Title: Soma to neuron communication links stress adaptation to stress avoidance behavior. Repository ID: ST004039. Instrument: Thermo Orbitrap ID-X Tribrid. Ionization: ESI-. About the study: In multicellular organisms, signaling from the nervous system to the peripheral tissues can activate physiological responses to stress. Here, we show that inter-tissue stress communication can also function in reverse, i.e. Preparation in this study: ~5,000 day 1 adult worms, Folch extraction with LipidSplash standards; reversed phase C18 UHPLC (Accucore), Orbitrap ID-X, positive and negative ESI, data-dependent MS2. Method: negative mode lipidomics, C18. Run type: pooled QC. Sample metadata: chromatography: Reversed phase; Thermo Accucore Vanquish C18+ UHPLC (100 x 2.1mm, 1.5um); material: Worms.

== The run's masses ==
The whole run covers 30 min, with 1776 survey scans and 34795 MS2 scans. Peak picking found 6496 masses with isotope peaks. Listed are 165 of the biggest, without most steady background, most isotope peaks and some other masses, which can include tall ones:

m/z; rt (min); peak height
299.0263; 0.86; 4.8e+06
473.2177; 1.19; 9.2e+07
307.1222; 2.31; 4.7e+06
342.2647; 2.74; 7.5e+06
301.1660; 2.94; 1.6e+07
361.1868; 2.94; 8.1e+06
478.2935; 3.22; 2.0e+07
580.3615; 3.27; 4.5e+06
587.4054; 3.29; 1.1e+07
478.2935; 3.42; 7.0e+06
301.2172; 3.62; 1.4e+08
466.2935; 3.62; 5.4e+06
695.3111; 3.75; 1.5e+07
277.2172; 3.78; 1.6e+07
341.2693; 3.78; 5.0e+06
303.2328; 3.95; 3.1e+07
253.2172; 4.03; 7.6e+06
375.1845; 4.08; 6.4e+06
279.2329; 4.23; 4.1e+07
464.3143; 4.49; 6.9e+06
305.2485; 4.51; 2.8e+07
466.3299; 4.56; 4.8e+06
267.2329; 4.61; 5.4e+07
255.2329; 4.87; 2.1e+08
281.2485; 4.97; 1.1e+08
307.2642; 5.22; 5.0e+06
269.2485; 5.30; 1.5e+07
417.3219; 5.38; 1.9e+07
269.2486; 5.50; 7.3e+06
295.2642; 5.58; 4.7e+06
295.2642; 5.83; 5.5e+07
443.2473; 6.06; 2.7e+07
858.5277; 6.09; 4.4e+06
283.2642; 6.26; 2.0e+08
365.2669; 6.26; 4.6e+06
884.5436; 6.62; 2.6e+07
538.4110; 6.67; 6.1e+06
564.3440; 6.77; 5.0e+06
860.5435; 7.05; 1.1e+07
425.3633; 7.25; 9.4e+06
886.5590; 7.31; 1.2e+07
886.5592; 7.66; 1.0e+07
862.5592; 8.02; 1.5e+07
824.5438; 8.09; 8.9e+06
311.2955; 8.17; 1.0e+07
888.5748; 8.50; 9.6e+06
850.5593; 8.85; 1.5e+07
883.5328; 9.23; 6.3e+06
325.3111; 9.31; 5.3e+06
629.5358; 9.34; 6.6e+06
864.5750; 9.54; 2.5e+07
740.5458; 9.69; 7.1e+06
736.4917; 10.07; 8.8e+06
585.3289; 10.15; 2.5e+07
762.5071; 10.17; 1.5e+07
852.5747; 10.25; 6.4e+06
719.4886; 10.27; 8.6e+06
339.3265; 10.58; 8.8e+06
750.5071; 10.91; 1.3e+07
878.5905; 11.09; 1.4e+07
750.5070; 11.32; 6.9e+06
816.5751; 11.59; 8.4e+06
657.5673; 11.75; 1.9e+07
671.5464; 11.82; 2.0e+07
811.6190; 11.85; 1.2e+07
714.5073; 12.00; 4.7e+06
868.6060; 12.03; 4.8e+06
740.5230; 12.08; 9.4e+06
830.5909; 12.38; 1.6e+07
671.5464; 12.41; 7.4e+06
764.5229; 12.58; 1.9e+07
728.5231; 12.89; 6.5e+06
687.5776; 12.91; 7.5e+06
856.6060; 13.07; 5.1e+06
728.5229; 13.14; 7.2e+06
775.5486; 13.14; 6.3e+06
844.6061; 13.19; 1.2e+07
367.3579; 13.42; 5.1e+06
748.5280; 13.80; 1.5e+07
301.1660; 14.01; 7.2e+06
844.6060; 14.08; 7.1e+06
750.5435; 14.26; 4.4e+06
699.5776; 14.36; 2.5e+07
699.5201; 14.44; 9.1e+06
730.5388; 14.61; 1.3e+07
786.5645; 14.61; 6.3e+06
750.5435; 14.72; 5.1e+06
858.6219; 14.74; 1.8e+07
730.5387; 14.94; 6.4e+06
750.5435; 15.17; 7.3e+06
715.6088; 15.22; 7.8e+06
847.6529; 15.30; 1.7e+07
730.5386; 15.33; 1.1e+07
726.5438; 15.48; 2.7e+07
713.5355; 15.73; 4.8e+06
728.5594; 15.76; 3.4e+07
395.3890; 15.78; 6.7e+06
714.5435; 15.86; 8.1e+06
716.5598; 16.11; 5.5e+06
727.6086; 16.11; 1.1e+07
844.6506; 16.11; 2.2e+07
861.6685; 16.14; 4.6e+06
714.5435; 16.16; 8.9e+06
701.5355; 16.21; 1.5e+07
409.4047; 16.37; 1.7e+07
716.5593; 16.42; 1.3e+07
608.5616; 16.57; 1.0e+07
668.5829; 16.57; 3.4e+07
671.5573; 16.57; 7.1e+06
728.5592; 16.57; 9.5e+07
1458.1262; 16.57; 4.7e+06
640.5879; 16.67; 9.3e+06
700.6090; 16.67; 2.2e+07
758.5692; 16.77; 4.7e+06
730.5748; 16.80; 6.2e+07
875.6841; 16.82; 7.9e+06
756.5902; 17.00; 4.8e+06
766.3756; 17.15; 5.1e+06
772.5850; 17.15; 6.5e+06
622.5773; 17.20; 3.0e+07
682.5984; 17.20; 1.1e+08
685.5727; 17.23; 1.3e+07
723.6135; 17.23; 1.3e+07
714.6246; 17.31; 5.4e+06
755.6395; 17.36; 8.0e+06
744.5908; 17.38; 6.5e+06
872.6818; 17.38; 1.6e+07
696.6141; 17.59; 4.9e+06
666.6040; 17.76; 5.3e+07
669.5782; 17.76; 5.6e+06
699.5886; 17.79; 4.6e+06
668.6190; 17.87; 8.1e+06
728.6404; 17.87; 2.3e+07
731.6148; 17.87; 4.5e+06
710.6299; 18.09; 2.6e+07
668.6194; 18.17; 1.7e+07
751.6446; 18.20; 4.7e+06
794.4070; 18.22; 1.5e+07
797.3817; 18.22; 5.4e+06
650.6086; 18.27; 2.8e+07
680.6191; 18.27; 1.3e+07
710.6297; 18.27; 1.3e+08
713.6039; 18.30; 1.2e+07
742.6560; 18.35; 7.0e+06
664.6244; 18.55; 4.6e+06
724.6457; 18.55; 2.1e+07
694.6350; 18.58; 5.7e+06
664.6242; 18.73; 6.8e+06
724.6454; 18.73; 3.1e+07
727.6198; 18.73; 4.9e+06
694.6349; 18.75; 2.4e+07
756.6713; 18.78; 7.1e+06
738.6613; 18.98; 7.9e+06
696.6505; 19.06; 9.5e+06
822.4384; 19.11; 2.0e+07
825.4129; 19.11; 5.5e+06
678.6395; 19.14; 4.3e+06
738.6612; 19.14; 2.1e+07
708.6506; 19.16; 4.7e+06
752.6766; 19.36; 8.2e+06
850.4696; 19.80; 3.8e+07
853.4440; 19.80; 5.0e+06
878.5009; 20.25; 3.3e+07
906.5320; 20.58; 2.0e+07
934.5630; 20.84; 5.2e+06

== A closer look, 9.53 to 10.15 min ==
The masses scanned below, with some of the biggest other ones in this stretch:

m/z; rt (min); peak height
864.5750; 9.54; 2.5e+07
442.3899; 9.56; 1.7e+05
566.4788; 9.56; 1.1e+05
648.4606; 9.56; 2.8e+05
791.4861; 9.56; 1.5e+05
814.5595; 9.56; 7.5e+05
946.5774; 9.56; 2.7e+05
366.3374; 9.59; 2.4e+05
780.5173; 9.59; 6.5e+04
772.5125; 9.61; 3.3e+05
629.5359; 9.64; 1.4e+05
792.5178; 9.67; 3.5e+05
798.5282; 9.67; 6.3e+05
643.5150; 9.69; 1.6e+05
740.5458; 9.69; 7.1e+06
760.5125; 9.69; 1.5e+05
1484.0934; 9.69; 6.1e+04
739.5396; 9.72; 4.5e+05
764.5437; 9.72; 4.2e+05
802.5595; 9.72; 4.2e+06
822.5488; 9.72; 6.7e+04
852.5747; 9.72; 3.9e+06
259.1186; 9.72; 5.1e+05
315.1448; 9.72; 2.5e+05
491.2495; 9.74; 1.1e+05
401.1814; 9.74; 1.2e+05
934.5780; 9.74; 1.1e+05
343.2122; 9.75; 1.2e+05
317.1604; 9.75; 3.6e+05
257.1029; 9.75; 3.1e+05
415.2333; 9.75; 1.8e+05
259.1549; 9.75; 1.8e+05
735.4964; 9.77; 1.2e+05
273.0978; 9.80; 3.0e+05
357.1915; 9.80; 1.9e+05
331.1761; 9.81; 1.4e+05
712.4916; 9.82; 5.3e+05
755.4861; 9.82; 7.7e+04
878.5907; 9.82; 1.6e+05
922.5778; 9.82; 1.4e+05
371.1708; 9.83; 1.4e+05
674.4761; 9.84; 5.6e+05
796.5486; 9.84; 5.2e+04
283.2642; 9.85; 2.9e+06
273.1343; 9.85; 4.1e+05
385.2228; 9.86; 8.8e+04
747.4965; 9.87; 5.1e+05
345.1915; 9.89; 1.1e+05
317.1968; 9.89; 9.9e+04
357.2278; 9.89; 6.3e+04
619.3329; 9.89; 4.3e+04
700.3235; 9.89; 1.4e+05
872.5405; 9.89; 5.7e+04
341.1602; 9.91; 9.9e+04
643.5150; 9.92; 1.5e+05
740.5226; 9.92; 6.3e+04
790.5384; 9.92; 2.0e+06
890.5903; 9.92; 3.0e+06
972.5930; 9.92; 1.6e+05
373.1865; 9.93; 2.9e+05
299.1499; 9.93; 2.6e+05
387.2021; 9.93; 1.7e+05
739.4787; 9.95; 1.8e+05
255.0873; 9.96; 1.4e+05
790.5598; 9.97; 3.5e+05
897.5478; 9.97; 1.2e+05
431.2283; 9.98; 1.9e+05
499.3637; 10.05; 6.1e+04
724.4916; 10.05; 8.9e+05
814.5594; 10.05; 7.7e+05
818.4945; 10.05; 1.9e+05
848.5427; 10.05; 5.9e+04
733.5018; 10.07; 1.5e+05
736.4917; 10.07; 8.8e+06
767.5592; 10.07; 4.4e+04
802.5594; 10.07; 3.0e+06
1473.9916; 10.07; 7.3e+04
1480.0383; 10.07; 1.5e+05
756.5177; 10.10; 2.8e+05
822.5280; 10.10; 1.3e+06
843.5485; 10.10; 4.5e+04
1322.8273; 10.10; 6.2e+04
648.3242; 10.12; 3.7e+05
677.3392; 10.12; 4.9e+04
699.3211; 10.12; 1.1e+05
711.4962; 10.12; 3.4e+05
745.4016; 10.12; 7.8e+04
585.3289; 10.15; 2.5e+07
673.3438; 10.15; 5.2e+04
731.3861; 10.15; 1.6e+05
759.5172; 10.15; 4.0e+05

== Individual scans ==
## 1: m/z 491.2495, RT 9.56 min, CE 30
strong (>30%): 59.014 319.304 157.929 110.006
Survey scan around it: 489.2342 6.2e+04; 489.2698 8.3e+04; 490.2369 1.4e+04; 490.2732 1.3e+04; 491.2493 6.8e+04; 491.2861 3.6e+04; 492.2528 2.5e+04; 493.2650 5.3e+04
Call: Ion formula probably C23H39O11-. A better scan would help confirm this. Some main peaks are unassigned, so the spectrum may be mixed.

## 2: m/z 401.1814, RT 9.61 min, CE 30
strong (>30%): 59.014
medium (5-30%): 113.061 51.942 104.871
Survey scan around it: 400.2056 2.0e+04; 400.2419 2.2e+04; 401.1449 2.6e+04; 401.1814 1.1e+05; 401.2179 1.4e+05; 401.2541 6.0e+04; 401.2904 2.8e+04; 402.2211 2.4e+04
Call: Ion formula probably C19H29O9-. The spectrum may be mixed.
Fragment ions: 113.061 C6H9O2- | 59.014 C2H3O2-

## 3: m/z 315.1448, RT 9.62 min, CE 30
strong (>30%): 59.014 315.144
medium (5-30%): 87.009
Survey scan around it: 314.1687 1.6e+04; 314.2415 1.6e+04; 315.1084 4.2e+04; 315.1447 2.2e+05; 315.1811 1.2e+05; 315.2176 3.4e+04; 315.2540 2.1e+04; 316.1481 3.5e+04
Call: Ion formula probably C15H23O7-.
Fragment ions: 315.144 C15H23O7- (precursor) | 87.009 C3H3O3- | 59.014 C2H3O2-

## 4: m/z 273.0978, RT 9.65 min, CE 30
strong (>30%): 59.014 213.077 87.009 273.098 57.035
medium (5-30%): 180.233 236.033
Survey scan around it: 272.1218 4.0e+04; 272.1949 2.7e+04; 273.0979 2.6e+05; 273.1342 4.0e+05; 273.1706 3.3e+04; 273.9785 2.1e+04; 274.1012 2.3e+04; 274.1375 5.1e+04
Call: Composition C12H17O7-; not identified further.
Fragment ions: 273.098 C12H17O7- (precursor) | 213.077 C10H13O5- loss of C2H4O2 | 87.009 C3H3O3- loss of C9H14O4 | 59.014 C2H3O2- | 57.035 C3H5O-

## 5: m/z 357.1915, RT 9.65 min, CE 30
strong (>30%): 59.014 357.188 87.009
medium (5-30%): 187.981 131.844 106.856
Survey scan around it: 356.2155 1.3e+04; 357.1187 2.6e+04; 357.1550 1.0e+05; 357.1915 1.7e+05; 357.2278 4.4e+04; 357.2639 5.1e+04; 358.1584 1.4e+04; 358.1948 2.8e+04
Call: Composition C18H29O7-; not identified further.
Fragment ions: 357.188 C18H29O7- (precursor) | 87.009 C3H3O3- | 59.014 C2H3O2-

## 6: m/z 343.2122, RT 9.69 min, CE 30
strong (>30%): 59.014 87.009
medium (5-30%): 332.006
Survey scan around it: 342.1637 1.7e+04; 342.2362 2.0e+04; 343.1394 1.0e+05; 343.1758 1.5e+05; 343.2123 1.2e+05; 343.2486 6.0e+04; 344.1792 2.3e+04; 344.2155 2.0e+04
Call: Composition C18H31O6-; not identified further.
Fragment ions: 87.009 C3H3O3- | 59.014 C2H3O2-

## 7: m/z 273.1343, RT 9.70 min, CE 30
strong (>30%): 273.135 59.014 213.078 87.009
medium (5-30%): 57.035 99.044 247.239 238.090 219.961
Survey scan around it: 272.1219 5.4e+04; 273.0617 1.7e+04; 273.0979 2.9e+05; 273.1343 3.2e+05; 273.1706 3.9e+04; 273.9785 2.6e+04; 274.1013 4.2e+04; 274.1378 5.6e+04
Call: Composition C13H21O6-; not identified further.
Fragment ions: 273.135 C13H21O6- (precursor) | 99.044 C5H7O2- loss of C8H14O4 | 87.009 C3H3O3- loss of C10H18O3 | 59.014 C2H3O2- | 57.035 C3H5O-

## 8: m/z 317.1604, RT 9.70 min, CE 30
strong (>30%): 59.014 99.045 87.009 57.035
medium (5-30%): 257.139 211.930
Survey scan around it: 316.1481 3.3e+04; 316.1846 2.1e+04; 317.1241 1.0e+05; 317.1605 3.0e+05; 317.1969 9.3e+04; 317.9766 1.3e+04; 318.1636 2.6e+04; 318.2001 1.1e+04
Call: Composition C15H25O7-; not identified further.
Fragment ions: 257.139 C13H21O5- loss of C2H4O2 | 99.045 C5H7O2- | 87.009 C3H3O3- | 59.014 C2H3O2- | 57.035 C3H5O-

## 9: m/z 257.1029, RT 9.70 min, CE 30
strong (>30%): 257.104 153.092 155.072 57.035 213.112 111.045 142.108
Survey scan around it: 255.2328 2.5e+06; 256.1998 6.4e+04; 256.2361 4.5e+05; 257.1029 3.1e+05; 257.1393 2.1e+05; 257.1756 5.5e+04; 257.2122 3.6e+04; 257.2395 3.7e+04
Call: Composition C12H17O6-; not identified further.
Possible structures for C12H18O6 [M-H]- (probability): CC(=O)C(C(C)=O)(C(=O)O)C(=O)COC(C)(C)C (0.16) | something else (0.84)
Fragment ions: 257.104 C12H17O6- (precursor) | 155.072 C8H11O3- loss of C4H6O3 | 153.092 C9H13O2- loss of C3H4O4 | 111.045 C6H7O2- loss of C6H10O4 | 57.035 C3H5O-

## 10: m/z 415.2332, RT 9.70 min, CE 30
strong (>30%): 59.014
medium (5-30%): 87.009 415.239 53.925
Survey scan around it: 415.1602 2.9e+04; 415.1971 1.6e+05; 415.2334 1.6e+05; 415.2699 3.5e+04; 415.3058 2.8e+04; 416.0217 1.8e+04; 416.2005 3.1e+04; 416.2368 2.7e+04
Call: Composition C21H35O8-; not identified further.
Fragment ions: 87.009 C3H3O3- | 59.014 C2H3O2-

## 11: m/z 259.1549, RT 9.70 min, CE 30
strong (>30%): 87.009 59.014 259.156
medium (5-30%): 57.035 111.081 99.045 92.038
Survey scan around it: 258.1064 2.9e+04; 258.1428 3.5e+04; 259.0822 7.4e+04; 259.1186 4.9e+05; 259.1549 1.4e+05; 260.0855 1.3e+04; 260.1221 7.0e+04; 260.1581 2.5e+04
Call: Composition C13H23O5-; not identified further.
Fragment ions: 259.156 C13H23O5- (precursor) | 111.081 C7H11O- loss of C6H12O4 | 99.045 C5H7O2- loss of C8H16O3 | 87.009 C3H3O3- loss of C10H20O2 | 59.014 C2H3O2- | 57.035 C3H5O-

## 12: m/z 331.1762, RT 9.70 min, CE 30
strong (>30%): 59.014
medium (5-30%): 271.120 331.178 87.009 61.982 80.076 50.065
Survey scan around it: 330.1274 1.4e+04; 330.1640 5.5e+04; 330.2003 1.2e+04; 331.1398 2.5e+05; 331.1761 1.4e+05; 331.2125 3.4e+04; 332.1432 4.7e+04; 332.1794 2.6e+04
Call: Composition C16H27O7-; not identified further.
Fragment ions: 331.178 C16H27O7- (precursor) | 87.009 C3H3O3- | 59.014 C2H3O2-

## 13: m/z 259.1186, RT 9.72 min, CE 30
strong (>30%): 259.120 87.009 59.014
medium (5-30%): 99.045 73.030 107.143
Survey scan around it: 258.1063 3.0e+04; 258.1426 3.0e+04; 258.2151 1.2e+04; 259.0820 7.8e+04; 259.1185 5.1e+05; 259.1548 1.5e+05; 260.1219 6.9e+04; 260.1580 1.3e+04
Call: Composition C12H19O6-; not identified further.
Fragment ions: 259.120 C12H19O6- (precursor) | 99.045 C5H7O2- loss of C7H12O4 | 87.009 C3H3O3- loss of C9H16O3 | 73.030 C3H5O2- loss of C9H14O4 | 59.014 C2H3O2-

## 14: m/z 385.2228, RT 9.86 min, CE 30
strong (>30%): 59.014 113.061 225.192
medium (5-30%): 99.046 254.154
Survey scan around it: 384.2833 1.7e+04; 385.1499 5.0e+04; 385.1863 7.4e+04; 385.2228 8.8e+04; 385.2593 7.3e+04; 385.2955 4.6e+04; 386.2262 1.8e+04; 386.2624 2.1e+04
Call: Composition C20H33O7-; not identified further.
Fragment ions: 113.061 C6H9O2- | 99.046 C5H7O2- | 59.014 C2H3O2-

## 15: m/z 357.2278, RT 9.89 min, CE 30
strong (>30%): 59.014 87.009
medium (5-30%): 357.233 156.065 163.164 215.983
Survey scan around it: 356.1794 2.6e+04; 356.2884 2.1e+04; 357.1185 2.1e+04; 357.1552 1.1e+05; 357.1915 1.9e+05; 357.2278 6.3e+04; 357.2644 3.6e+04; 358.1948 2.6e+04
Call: Composition C19H33O6-; not identified further.
Fragment ions: 87.009 C3H3O3- | 59.014 C2H3O2-

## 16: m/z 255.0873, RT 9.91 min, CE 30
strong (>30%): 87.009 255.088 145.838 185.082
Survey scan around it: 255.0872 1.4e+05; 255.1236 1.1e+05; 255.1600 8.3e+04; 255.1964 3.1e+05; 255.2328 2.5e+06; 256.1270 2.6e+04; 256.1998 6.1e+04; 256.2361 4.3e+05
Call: Composition C12H15O6-; not identified further.
Fragment ions: 255.088 C12H15O6- (precursor) | 185.082 C9H13O4- loss of C3H2O2 | 87.009 C3H3O3- loss of C9H12O3

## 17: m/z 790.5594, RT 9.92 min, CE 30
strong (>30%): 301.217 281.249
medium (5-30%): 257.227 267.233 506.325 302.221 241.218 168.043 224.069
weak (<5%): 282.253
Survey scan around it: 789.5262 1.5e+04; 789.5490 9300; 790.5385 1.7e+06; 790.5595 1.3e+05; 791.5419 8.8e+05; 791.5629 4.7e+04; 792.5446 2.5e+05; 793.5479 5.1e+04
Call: Composition C42H81NO10P-; not identified further. Likely class: Glycerophospholipids.
Fragment ions: 506.325 C25H49NO7P- | 301.217 C20H29O2- | 281.249 C18H33O2- | 267.233 C17H31O2- | 257.227 C19H29- | 241.218 C15H29O2- | 224.069 C7H15NO5P- | 168.043 C4H11NO4P-

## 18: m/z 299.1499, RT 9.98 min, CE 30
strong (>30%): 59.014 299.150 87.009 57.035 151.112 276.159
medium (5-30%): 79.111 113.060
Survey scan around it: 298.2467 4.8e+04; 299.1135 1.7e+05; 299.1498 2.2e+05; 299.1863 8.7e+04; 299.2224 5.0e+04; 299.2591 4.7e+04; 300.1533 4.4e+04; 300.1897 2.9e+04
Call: Composition C15H23O6-; not identified further.
Fragment ions: 299.150 C15H23O6- (precursor) | 151.112 C10H15O- loss of C5H8O5 | 113.060 C6H9O2- loss of C9H14O4 | 87.009 C3H3O3- | 59.014 C2H3O2- | 57.035 C3H5O-

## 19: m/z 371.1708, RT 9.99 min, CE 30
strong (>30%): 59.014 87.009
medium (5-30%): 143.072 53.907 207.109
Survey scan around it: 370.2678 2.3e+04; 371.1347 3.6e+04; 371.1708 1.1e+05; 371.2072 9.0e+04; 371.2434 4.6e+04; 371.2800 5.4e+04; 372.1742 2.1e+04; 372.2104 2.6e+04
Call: Composition C18H27O8-; not identified further.
Fragment ions: 143.072 C7H11O3- | 87.009 C3H3O3- | 59.014 C2H3O2-

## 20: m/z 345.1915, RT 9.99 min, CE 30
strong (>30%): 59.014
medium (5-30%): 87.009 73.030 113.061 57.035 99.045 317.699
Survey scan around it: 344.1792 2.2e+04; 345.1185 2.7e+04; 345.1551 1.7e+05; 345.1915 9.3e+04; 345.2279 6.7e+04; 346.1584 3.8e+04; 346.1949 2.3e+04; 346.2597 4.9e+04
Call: Composition C17H29O7-; not identified further.
Fragment ions: 113.061 C6H9O2- | 99.045 C5H7O2- | 87.009 C3H3O3- | 73.030 C3H5O2- | 59.014 C2H3O2- | 57.035 C3H5O-

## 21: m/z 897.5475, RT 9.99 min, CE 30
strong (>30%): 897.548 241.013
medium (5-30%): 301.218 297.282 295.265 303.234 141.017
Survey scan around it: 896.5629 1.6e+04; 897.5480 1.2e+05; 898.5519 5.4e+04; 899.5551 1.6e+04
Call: Level 3: PI 39:5 | C48H83O13P | [M-H]-. Only the total of carbons and double bonds is known.
Fragment ions: 897.548 C48H82O13P- (precursor) | 301.218 C20H29O2- | 295.265 C19H35O2- | 241.013 C6H10O8P-

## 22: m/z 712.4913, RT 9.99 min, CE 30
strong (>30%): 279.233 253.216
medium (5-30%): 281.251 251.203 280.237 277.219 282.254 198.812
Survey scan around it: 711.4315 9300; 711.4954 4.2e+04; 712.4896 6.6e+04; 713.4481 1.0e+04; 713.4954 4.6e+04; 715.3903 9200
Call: Likely formula C39H72NO8P ([M-H]-, ion C39H71NO8P-). Likely class: Glycerophospholipids.
Fragment ions: 279.233 C18H31O2- | 253.216 C16H29O2-

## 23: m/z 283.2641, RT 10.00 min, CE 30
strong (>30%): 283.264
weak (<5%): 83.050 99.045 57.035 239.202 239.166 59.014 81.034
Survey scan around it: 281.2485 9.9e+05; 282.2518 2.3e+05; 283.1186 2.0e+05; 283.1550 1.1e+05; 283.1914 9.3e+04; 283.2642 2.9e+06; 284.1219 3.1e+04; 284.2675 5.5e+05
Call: Composition C18H35O2-; not identified further. Likely class: Fatty Acyls. Possibly formed in the source.
Fragment ions: 283.264 C18H35O2- (precursor) | 239.202 C15H27O2- loss of C3H8 | 99.045 C5H7O2- loss of C13H28 | 83.050 C5H7O- | 81.034 C5H5O- | 59.014 C2H3O2- | 57.035 C3H5O-

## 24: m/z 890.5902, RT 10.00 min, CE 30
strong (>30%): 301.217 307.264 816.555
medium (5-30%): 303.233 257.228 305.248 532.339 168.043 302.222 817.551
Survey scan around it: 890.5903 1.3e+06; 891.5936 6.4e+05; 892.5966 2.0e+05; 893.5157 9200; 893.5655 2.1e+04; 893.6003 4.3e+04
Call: Fragments are those of a phosphatidylcholine. Mass fits PC 20:2_20:5, C48H82NO8P, as [M+CH3COO]-.
Fragment ions: 816.555 C47H79NO8P- loss of C3H6O2 | 307.264 C20H35O2- | 305.248 C20H33O2- | 303.233 C20H31O2- | 301.217 C20H29O2- | 257.228 C19H29- | 168.043 C4H11NO4P-

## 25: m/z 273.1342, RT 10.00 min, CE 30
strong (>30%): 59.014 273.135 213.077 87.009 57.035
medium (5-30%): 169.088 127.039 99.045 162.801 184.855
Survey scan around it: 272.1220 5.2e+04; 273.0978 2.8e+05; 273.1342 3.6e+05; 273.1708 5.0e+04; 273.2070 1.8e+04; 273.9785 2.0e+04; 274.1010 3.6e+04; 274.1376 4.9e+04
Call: Composition C13H21O6-; not identified further.
Fragment ions: 273.135 C13H21O6- (precursor) | 213.077 C10H13O5- loss of C3H8O | 169.088 C9H13O3- loss of C4H8O3 | 127.039 C6H7O3- loss of C7H14O3 | 99.045 C5H7O2- loss of C8H14O4 | 87.009 C3H3O3- loss of C10H18O3 | 59.014 C2H3O2- | 57.035 C3H5O-

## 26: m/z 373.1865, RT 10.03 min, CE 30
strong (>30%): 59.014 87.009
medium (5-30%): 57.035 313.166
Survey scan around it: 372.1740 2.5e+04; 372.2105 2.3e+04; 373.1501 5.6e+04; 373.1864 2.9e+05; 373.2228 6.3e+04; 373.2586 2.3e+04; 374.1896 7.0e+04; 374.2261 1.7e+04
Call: Composition C18H29O8-; not identified further.
Fragment ions: 313.166 C16H25O6- loss of C2H4O2 | 87.009 C3H3O3- | 59.014 C2H3O2- | 57.035 C3H5O-

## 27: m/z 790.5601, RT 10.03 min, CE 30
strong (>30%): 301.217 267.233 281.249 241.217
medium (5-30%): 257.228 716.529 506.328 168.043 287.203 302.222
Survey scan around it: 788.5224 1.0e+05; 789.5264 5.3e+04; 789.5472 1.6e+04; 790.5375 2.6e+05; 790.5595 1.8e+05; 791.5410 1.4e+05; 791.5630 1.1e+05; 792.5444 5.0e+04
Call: Composition C42H81NO10P-; not identified further. Likely class: Glycerophospholipids.
Fragment ions: 301.217 C20H29O2- | 281.249 C18H33O2- | 267.233 C17H31O2- | 257.228 C19H29- | 241.217 C15H29O2- | 168.043 C4H11NO4P-

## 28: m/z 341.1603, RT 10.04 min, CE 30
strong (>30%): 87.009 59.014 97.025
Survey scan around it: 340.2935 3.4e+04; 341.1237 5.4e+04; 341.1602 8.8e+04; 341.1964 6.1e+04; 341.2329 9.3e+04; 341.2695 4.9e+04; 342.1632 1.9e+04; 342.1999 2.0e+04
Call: Composition C17H25O7-; not identified further.
Fragment ions: 87.009 C3H3O3- | 59.014 C2H3O2-

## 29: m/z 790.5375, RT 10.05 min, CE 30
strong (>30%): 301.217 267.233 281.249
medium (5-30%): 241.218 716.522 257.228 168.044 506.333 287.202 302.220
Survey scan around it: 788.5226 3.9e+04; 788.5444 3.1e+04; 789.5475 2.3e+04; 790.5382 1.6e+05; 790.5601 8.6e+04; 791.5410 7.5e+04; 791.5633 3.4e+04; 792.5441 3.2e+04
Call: Likely formula C45H78NO8P ([M-H]-, ion C45H77NO8P-). Likely class: Glycerophospholipids.
Possible structures for C45H78NO8P [M-H]- (probability): PE-NMe2(18:1(11Z)/20:5(5Z,8Z,11Z,14Z,17Z)), CCC=CCC=CCC=CCC=CCC=CCCCC(=O)OC(COC(=O)CCCCCCCCCC=CCCCCCC)COP(=O)(O)OCCN(C)C (0.10) | PE-NMe2(20:5(5Z,8Z,11Z,14Z,17Z)/18:1(9Z)), CCC=CCC=CCC=CCC=CCC=CCCCC(=O)OCC(COP(=O)(O)OCCN(C)C)OC(=O)CCCCCCCC=CCCCCCCCC (0.05) | something else (0.85)
Fragment ions: 301.217 C20H29O2- | 287.202 C19H27O2- | 281.249 C18H33O2- | 267.233 C17H31O2- | 257.228 C19H29- | 241.218 C15H29O2- | 168.044 C4H11NO4P-

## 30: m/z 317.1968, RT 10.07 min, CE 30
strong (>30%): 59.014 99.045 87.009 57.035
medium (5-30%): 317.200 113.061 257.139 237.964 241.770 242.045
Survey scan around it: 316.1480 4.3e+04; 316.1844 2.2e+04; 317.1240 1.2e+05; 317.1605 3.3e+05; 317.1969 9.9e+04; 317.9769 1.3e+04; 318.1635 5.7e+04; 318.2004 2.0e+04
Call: Composition C16H29O6-; not identified further.
Fragment ions: 317.200 C16H29O6- (precursor) | 257.139 C13H21O5- loss of C3H8O | 113.061 C6H9O2- | 99.045 C5H7O2- | 87.009 C3H3O3- | 59.014 C2H3O2- | 57.035 C3H5O-

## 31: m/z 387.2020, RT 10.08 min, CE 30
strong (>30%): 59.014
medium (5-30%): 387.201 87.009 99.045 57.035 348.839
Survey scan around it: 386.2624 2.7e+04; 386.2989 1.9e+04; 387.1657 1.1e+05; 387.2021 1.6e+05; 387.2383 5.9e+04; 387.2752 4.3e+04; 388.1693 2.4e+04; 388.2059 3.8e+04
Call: Composition C19H31O8-; not identified further.
Fragment ions: 387.201 C19H31O8- (precursor) | 99.045 C5H7O2- | 87.009 C3H3O3- | 59.014 C2H3O2- | 57.035 C3H5O-

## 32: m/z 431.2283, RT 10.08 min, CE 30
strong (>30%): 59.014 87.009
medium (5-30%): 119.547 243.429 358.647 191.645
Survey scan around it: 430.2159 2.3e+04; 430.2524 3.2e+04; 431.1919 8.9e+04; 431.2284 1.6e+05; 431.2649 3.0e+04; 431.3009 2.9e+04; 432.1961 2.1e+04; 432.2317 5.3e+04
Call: Ion formula probably C21H35O9-. The spectrum may be mixed.
Fragment ions: 87.009 C3H3O3- | 59.014 C2H3O2-

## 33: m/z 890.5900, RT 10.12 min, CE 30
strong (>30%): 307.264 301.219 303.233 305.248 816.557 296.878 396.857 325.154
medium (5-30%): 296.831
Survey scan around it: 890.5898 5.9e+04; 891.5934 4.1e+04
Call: PC 40:7, C48H82NO8P, [M+CH3COO]-; phosphatidylcholine by its class-specific fragments. Only the total of carbons and double bonds is known.
Fragment ions: 325.154 C16H23NO6-• | 307.264 C20H35O2- | 305.248 C20H33O2- | 303.233 C20H31O2-

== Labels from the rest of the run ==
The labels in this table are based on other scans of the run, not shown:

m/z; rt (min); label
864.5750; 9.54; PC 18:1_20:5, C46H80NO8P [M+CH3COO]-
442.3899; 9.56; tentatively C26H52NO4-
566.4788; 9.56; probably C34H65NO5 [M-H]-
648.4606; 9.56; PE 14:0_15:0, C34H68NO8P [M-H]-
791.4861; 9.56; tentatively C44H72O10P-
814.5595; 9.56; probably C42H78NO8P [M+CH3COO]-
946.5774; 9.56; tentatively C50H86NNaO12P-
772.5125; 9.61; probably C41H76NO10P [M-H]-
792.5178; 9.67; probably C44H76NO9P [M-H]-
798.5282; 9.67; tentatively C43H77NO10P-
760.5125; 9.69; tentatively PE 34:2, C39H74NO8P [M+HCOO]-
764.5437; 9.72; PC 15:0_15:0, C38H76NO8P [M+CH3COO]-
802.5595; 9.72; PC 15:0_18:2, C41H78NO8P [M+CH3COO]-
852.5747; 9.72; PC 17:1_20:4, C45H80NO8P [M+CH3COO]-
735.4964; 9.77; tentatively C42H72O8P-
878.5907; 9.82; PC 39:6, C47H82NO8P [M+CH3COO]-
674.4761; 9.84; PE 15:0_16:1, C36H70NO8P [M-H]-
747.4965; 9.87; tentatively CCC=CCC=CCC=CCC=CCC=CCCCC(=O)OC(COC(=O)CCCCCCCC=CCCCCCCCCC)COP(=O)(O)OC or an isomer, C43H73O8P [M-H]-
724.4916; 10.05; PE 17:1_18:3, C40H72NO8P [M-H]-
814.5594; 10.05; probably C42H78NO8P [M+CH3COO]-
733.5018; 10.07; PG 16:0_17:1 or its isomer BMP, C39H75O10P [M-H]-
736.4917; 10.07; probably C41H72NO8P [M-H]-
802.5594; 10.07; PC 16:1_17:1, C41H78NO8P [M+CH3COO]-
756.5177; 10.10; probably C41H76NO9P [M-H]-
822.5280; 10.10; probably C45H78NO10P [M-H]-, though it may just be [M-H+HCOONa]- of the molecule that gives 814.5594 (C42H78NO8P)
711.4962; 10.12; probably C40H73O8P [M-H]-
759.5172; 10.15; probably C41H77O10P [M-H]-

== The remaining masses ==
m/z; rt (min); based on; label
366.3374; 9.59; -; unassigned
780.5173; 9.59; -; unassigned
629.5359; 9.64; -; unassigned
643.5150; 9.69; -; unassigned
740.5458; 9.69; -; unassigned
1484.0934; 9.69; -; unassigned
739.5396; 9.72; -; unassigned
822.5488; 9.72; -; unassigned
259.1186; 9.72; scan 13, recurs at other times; C12H19O6- (perhaps background, or a peak's tail)
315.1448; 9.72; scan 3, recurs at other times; tentatively C15H23O7- (perhaps background, or a peak's tail)
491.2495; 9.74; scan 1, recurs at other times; tentatively C23H39O11- (the spectrum may be mixed) (perhaps background, or a peak's tail)
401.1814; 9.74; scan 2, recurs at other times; tentatively C19H29O9- (the spectrum may be mixed) (perhaps background, or a peak's tail)
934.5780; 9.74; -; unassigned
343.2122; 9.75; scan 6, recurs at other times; C18H31O6- (perhaps background, or a peak's tail)
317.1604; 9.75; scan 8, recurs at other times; C15H25O7- (perhaps background, or a peak's tail)
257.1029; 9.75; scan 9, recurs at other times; C12H17O6- (perhaps background, or a peak's tail)
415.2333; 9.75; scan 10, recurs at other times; C21H35O8- (perhaps background, or a peak's tail)
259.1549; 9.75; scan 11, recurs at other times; C13H23O5- (perhaps background, or a peak's tail)
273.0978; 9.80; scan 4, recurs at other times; C12H17O7- (perhaps background, or a peak's tail)
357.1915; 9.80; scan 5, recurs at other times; C18H29O7- (perhaps background, or a peak's tail)
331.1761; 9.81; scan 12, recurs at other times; C16H27O7- (perhaps background, or a peak's tail)
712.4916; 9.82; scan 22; probably C39H72NO8P [M-H]-
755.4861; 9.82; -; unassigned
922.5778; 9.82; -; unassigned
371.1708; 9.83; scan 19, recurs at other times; C18H27O8- (perhaps background, or a peak's tail)
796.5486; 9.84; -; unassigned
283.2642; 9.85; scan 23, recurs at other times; C18H35O2- (perhaps background, or a peak's tail)
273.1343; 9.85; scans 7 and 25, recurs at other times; C13H21O6- (perhaps background, or a peak's tail)
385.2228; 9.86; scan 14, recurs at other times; C20H33O7- (perhaps background, or a peak's tail)
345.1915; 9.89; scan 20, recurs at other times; C17H29O7- (perhaps background, or a peak's tail)
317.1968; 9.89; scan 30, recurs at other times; C16H29O6- (perhaps background, or a peak's tail)
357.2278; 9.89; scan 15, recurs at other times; C19H33O6- (perhaps background, or a peak's tail)
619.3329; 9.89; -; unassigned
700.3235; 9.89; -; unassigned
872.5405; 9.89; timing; probably [M-H+CH3COONa]- of the molecule that gives 790.5384 (C45H78NO8P)
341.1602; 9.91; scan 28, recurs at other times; C17H25O7- (perhaps background, or a peak's tail)
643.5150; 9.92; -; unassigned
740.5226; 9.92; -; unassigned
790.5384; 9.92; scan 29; probably C45H78NO8P [M-H]-
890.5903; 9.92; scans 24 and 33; PC 20:2_20:5, C48H82NO8P [M+CH3COO]-
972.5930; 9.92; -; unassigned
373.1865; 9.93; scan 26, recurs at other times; C18H29O8- (perhaps background, or a peak's tail)
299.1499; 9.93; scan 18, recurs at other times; C15H23O6- (perhaps background, or a peak's tail)
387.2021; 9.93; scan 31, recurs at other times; C19H31O8- (perhaps background, or a peak's tail)
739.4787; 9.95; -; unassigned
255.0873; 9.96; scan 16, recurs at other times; C12H15O6- (perhaps background, or a peak's tail)
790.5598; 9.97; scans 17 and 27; C42H81NO10P-
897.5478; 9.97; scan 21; PI 39:5, C48H83O13P [M-H]-
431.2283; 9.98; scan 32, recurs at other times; tentatively C21H35O9- (the spectrum may be mixed) (perhaps background, or a peak's tail)
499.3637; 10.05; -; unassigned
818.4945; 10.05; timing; probably [M-H+CH3COONa]- of the molecule that gives 736.4917 (C41H72NO8P)
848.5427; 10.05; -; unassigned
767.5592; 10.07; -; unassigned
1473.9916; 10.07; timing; probably [2M-H]- of the molecule that gives 736.4917 (C41H72NO8P)
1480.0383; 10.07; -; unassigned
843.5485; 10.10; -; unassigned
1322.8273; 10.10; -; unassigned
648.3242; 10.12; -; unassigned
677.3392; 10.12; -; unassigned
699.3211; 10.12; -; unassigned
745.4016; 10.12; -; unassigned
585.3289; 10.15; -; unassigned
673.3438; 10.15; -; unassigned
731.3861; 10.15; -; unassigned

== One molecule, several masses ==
- At 9.92 min, 2 masses probably come from one molecule, C45H78NO8P: 790.5384 [M-H]- and 872.5405 [M-H+CH3COONa]-.
- At 10.07 min, 3 masses probably come from one molecule, C41H72NO8P: 736.4917 [M-H]-, 818.4945 [M-H+CH3COONa]- and 1473.9916 [2M-H]-.